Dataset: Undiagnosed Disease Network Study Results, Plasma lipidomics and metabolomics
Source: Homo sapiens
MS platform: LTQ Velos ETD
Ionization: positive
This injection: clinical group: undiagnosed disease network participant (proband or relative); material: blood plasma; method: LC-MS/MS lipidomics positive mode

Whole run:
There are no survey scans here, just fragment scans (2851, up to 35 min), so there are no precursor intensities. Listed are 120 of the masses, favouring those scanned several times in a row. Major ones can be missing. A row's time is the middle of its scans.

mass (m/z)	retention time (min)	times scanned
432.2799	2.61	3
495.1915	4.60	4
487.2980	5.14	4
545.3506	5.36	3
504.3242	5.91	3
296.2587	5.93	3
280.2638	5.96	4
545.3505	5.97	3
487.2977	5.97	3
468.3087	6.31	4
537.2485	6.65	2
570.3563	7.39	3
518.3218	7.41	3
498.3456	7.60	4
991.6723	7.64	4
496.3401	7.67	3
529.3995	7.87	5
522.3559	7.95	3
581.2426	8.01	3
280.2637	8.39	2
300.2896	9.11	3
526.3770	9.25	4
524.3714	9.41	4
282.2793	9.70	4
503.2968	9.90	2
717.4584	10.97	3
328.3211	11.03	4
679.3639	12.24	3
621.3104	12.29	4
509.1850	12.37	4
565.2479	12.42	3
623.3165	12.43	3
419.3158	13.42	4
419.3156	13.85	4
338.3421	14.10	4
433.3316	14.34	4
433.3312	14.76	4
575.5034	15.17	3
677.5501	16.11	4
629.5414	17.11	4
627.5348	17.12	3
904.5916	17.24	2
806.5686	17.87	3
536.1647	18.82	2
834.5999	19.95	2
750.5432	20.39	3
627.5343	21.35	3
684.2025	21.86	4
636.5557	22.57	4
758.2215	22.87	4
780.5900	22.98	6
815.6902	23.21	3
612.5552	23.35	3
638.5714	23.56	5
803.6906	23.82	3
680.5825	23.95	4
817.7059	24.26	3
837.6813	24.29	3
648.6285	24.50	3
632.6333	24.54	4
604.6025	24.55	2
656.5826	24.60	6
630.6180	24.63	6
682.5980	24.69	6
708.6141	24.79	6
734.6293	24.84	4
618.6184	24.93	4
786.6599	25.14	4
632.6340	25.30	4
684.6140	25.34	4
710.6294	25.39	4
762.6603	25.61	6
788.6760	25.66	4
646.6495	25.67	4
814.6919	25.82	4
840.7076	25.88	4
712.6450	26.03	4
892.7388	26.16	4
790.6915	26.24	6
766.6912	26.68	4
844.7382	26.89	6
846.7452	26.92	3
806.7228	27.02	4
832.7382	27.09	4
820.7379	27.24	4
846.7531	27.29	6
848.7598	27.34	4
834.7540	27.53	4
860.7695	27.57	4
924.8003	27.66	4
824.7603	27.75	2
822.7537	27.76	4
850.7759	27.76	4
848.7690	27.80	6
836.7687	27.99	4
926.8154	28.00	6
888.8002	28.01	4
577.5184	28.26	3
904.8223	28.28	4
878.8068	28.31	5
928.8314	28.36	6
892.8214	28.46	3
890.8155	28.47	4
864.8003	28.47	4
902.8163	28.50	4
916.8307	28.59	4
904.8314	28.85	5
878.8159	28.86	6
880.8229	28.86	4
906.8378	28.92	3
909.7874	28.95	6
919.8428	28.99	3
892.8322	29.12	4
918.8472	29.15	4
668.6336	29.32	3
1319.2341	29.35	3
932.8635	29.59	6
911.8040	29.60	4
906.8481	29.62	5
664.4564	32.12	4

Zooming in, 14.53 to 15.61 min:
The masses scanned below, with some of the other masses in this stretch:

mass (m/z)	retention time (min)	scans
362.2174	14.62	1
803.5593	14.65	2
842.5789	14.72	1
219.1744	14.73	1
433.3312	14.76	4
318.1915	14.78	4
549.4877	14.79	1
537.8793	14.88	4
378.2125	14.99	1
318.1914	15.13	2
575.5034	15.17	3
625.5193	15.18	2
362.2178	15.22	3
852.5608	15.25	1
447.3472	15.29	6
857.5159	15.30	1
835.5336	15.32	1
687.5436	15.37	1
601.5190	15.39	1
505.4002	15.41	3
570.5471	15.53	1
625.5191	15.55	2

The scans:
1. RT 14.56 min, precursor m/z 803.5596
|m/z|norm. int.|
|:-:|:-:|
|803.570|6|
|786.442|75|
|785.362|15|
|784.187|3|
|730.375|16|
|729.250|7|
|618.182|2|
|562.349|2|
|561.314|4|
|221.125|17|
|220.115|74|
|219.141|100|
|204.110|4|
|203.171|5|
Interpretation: Ion formula probably C48H73N4O6+. What was isolated is the M+2 isotope of that ion.

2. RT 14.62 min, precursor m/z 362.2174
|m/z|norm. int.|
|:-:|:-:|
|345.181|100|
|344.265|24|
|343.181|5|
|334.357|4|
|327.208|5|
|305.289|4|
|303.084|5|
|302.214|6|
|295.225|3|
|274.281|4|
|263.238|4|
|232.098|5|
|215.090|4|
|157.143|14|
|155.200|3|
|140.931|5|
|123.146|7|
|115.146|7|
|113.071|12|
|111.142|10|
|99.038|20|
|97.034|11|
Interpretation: Composition C17H32NO7+; not identified further. A better scan would help confirm this.

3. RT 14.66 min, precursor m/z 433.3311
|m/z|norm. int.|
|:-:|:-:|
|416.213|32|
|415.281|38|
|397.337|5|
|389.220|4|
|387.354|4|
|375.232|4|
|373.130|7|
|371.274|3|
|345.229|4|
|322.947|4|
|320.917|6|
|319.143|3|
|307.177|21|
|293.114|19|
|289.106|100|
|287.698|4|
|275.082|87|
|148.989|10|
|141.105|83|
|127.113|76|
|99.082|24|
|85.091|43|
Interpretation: Ion formula probably C27H45O4+. Much of the strong signal is not assigned to this ion.

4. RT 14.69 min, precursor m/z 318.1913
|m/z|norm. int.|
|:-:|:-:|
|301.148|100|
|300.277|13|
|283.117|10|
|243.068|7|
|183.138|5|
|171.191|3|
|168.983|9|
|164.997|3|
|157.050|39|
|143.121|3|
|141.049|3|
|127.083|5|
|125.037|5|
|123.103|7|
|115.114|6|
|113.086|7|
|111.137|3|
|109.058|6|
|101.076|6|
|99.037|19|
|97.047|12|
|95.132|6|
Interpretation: Composition C15H28NO6+; not identified further. A better scan would help confirm this. Much of the strong signal is not assigned to this ion.

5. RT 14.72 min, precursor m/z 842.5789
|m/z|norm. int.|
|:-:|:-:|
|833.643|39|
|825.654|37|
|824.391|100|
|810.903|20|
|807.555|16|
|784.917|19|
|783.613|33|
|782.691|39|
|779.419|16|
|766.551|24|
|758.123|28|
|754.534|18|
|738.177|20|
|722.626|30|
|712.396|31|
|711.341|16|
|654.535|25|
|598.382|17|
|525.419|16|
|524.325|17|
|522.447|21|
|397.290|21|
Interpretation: Ion formula probably C50H76N5O6+. This ion alone may not settle the call. Much of the strong signal is not assigned to this ion.

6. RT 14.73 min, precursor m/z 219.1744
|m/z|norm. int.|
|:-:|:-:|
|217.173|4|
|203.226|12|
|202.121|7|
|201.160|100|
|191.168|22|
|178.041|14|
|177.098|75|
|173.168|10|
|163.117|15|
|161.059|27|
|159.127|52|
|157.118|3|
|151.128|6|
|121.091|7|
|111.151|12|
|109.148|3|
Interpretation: Ion formula probably C15H23O+.

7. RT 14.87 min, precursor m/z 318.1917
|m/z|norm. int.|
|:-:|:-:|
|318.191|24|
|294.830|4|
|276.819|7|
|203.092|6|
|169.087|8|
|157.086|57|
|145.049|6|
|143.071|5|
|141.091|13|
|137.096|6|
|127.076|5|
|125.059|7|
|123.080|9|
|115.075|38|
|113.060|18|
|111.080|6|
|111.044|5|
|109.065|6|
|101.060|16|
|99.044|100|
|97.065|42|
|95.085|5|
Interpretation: Likely formula C15H24O6 ([M+NH4]+, ion C15H28NO6+).
Annotated peaks:
318.191 = precursor
203.092 = C9H15O5+ (loss of C6H13NO)
169.087 = C9H13O3+ (loss of C6H15NO3)
157.086 = C8H13O3+ (loss of C7H15NO3)
145.049 = C6H9O4+ (loss of C9H19NO2)
143.071 = C7H11O3+ (loss of C8H17NO3)
141.091 = C8H13O2+ (loss of C7H15NO4)
137.096 = C9H13O+ (loss of C6H15NO5)
127.076 = C7H11O2+ (loss of C8H17NO4)
125.059 = C7H9O2+ (loss of C8H19NO4)
123.080 = C8H11O+ (loss of C7H17NO5)
115.075 = C6H11O2+
113.060 = C6H9O2+
111.080 = C7H11O+
111.044 = C6H7O2+
109.065 = C7H9O+
101.060 = C5H9O2+
99.044 = C5H7O2+
97.065 = C6H9O+
95.085 = C7H11+

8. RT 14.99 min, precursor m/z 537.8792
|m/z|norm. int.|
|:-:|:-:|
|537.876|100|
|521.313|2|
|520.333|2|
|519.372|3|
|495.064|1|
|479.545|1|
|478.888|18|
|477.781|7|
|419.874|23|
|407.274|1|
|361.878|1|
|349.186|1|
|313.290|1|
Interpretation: Likely inorganic or metal-containing ion. A better scan would help confirm this.

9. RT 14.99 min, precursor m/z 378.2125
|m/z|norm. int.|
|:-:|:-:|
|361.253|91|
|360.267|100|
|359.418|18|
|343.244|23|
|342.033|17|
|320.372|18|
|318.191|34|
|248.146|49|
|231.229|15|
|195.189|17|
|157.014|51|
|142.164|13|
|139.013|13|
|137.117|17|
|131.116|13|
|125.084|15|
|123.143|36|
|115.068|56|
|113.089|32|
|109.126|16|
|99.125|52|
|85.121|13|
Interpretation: Precursor loses C2H4O2 to 318.191. Small ions: 157.014 C6H5O5+.

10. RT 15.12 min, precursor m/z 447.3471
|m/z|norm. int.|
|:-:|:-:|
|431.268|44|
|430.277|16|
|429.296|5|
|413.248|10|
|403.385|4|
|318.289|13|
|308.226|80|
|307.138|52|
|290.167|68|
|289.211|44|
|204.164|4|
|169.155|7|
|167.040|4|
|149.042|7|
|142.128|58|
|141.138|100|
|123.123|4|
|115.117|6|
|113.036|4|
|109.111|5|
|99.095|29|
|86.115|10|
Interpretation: Ion formula probably C28H47O4+. A better scan would help confirm this. Much of the strong signal is not assigned to this ion.

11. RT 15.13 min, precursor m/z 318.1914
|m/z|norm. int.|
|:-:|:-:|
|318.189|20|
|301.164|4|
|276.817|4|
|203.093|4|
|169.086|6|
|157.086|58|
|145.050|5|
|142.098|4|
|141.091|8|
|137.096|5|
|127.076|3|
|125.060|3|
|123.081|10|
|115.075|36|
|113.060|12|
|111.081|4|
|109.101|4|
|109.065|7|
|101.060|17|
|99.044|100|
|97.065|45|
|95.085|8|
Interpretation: Composition C15H28NO6+; not identified further.
Annotated peaks:
318.189 = precursor
169.086 = C9H13O3+ (loss of C6H15NO3)
157.086 = C8H13O3+ (loss of C7H15NO3)
145.050 = C6H9O4+ (loss of C9H19NO2)
141.091 = C8H13O2+ (loss of C7H15NO4)
137.096 = C9H13O+ (loss of C6H15NO5)
123.081 = C8H11O+ (loss of C7H17NO5)
115.075 = C6H11O2+
113.060 = C6H9O2+
111.081 = C7H11O+
109.065 = C7H9O+
101.060 = C5H9O2+
99.044 = C5H7O2+
97.065 = C6H9O+
95.085 = C7H11+

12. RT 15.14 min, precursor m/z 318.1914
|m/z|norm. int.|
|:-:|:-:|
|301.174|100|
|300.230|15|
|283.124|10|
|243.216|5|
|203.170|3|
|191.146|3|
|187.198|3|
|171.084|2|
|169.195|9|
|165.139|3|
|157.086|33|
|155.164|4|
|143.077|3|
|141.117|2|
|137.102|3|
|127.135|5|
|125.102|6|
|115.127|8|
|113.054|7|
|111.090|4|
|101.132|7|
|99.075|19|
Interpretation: Composition C15H28NO6+; not identified further. A better scan would help confirm this. Much of the strong signal is not assigned to this ion.

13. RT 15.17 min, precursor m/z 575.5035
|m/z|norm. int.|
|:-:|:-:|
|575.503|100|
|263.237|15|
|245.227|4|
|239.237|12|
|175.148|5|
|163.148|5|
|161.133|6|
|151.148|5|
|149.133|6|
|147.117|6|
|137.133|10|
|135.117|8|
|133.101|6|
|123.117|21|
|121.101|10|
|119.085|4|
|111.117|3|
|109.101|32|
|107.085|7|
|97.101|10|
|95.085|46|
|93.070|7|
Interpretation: Composition C37H67O4+; not identified further. Class: Glycerolipids.
Annotated peaks:
575.503 = precursor
263.237 = C18H31O+
245.227 = C18H29+
239.237 = C16H31O+
175.148 = C13H19+
163.148 = C12H19+
161.133 = C12H17+
151.148 = C11H19+
149.133 = C11H17+
147.117 = C11H15+
137.133 = C10H17+
135.117 = C10H15+
133.101 = C10H13+
123.117 = C9H15+
121.101 = C9H13+
119.085 = C9H11+
111.117 = C8H15+
109.101 = C8H13+
107.085 = C8H11+
97.101 = C7H13+
95.085 = C7H11+
93.070 = C7H9+

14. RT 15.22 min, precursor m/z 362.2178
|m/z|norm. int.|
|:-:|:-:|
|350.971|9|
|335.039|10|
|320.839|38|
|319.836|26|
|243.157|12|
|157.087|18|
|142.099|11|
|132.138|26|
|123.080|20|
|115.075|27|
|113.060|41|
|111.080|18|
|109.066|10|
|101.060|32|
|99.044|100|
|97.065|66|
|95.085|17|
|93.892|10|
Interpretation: Composition C17H32NO7+; not identified further.
Annotated peaks:
157.087 = C8H13O3+
123.080 = C8H11O+
115.075 = C6H11O2+
113.060 = C6H9O2+
111.080 = C7H11O+
109.066 = C7H9O+
101.060 = C5H9O2+
99.044 = C5H7O2+
97.065 = C6H9O+
95.085 = C7H11+

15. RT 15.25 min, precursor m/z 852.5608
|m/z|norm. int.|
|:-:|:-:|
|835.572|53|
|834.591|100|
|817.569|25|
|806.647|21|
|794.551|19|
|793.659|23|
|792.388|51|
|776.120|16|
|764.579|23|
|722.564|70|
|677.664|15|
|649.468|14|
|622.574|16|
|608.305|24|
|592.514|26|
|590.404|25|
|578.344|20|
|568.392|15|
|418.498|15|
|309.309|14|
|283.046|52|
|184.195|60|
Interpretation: Ion formula probably C43H83NO13P+. This ion alone may not settle the call.

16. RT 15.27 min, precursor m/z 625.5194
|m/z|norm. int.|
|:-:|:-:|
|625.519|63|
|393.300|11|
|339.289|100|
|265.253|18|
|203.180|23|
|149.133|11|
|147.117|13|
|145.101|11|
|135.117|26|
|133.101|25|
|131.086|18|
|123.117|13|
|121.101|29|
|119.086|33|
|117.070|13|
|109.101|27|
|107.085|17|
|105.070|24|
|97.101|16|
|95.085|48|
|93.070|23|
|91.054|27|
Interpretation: Likely formula C41H70O5 ([M+H-H2O]+, ion C41H69O4+). Class: Glycerolipids.
Annotated peaks:
625.519 = precursor
393.300 = C24H41O4+
339.289 = C21H39O3+
265.253 = C18H33O+
203.180 = C15H23+
149.133 = C11H17+
147.117 = C11H15+
145.101 = C11H13+
135.117 = C10H15+
133.101 = C10H13+
131.086 = C10H11+
123.117 = C9H15+
121.101 = C9H13+
119.086 = C9H11+
117.070 = C9H9+
109.101 = C8H13+
107.085 = C8H11+
105.070 = C8H9+
97.101 = C7H13+
95.085 = C7H11+
93.070 = C7H9+
91.054 = C7H7+

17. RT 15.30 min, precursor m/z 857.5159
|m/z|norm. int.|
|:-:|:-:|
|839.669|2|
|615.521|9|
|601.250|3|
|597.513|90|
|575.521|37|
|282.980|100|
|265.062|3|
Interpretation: Likely formula C43H79O13P ([M+Na]+, ion C43H79NaO13P+). Class: Glycerophospholipids. A better scan would help confirm this.
Annotated peaks:
615.521 = C36H71O7+
575.521 = C41H67O+

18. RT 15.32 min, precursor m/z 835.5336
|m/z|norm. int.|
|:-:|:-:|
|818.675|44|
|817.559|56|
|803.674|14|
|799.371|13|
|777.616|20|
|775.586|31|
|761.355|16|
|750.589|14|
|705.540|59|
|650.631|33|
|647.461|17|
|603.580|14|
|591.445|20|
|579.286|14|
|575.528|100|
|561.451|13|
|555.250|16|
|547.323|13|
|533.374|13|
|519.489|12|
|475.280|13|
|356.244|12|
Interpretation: Appears at about the same time as scan 17, and together they fit one molecule, C43H79O13P, as [M+Na]+ there and [M+H]+ here. Going by this scan only: Ion formula probably C48H76NaO10+.

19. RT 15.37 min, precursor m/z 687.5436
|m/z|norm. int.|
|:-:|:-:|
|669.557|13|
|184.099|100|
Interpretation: Likely formula C38H75N2O6P ([M+H]+, ion C38H76N2O6P+). Class: Sphingolipids. A better scan would help confirm this.
Annotated peaks:
184.099 = C12H12N2+•

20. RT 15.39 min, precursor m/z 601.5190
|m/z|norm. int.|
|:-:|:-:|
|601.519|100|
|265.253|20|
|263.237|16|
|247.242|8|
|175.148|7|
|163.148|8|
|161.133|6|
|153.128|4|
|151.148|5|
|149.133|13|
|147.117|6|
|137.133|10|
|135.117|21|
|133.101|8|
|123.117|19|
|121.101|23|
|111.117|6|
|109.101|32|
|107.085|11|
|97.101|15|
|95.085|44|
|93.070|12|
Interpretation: Likely formula C39H70O5 ([M+H-H2O]+, ion C39H69O4+).
Annotated peaks:
601.519 = precursor
265.253 = C18H33O+
263.237 = C18H31O+
247.242 = C18H31+
175.148 = C13H19+
163.148 = C12H19+
161.133 = C12H17+
153.128 = C10H17O+
151.148 = C11H19+
149.133 = C11H17+
147.117 = C11H15+
137.133 = C10H17+
135.117 = C10H15+
133.101 = C10H13+
123.117 = C9H15+
121.101 = C9H13+
111.117 = C8H15+
109.101 = C8H13+
107.085 = C8H11+
97.101 = C7H13+
95.085 = C7H11+
93.070 = C7H9+

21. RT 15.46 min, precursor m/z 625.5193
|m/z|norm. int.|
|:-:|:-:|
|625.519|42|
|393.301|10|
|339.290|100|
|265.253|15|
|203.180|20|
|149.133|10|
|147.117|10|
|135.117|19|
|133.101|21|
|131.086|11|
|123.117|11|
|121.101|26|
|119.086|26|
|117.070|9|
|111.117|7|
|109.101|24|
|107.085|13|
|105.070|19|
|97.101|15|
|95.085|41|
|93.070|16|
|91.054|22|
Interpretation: Likely formula C41H70O5 ([M+H-H2O]+, ion C41H69O4+). Class: Glycerolipids.
Annotated peaks:
625.519 = precursor
393.301 = C24H41O4+
339.290 = C21H39O3+
265.253 = C18H33O+
203.180 = C15H23+
149.133 = C11H17+
147.117 = C11H15+
135.117 = C10H15+
133.101 = C10H13+
131.086 = C10H11+
123.117 = C9H15+
121.101 = C9H13+
119.086 = C9H11+
117.070 = C9H9+
111.117 = C8H15+
109.101 = C8H13+
107.085 = C8H11+
105.070 = C8H9+
97.101 = C7H13+
95.085 = C7H11+
93.070 = C7H9+
91.054 = C7H7+

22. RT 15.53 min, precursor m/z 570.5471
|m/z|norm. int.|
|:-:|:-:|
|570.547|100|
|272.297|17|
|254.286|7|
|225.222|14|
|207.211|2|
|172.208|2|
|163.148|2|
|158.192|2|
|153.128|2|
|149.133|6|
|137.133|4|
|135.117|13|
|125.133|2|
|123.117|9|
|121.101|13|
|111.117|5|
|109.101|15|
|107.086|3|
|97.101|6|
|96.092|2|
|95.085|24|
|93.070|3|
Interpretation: Small ions: 163.148 C12H19+, 153.128 C10H17O+, 149.133 C11H17+, 137.133 C10H17+, 135.117 C10H15+, 125.133 C9H17+, 123.117 C9H15+, 121.101 C9H13+, 111.117 C8H15+, 109.101 C8H13+, 107.086 C8H11+, 97.101 C7H13+, 95.085 C7H11+, 93.070 C7H9+.

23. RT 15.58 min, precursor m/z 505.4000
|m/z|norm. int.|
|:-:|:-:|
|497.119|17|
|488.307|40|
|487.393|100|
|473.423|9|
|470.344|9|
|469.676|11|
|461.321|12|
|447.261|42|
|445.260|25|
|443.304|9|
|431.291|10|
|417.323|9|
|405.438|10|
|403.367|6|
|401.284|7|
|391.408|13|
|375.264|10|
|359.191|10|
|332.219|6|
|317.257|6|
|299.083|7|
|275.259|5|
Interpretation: Ion formula probably C30H53N2O4+. A better scan would help confirm this.

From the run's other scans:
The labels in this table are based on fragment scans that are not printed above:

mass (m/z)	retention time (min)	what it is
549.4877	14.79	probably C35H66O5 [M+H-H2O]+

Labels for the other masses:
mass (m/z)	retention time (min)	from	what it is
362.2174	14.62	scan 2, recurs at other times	probably C17H32NO7+ (perhaps background, or a peak's tail)
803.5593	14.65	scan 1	perhaps an isotope peak of C48H73N4O6+
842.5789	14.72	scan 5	tentatively C50H76N5O6+ (the spectrum may be mixed)
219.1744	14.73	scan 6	tentatively C15H23O+
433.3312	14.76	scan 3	tentatively C27H45O4+ (the spectrum may be mixed)
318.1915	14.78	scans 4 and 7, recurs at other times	probably C15H24O6 [M+NH4]+ (perhaps background, or a peak's tail)
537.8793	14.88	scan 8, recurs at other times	probably an inorganic or metal-containing ion (perhaps background, or a peak's tail)
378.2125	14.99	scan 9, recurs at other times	no label (perhaps background, or a peak's tail)
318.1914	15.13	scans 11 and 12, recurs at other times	C15H28NO6+ (perhaps background, or a peak's tail)
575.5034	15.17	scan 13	C37H67O4+
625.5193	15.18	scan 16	probably C41H70O5 [M+H-H2O]+
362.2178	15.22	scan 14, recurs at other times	C17H32NO7+ (perhaps background, or a peak's tail)
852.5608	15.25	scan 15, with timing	probably [M+NH4]+ of the molecule that gives 857.5159 (C43H79O13P)
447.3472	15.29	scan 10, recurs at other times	tentatively C28H47O4+ (the spectrum may be mixed) (perhaps background, or a peak's tail)
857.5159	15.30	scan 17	probably C43H79O13P [M+Na]+
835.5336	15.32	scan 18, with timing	tentatively C48H76NaO10+, though it may just be [M+H]+ of the molecule that gives 857.5159 (C43H79O13P)
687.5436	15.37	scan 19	probably C38H75N2O6P [M+H]+
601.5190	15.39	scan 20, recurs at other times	probably C39H70O5 [M+H-H2O]+ (perhaps background, or a peak's tail)
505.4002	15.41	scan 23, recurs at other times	tentatively C30H53N2O4+ (perhaps background, or a peak's tail)
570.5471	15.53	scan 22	no label
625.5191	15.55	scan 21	probably C41H70O5 [M+H-H2O]+

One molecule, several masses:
- At 15.30 min, 2 masses probably come from one molecule, C43H79O13P: 857.5159 [M+Na]+ and 852.5608 [M+NH4]+.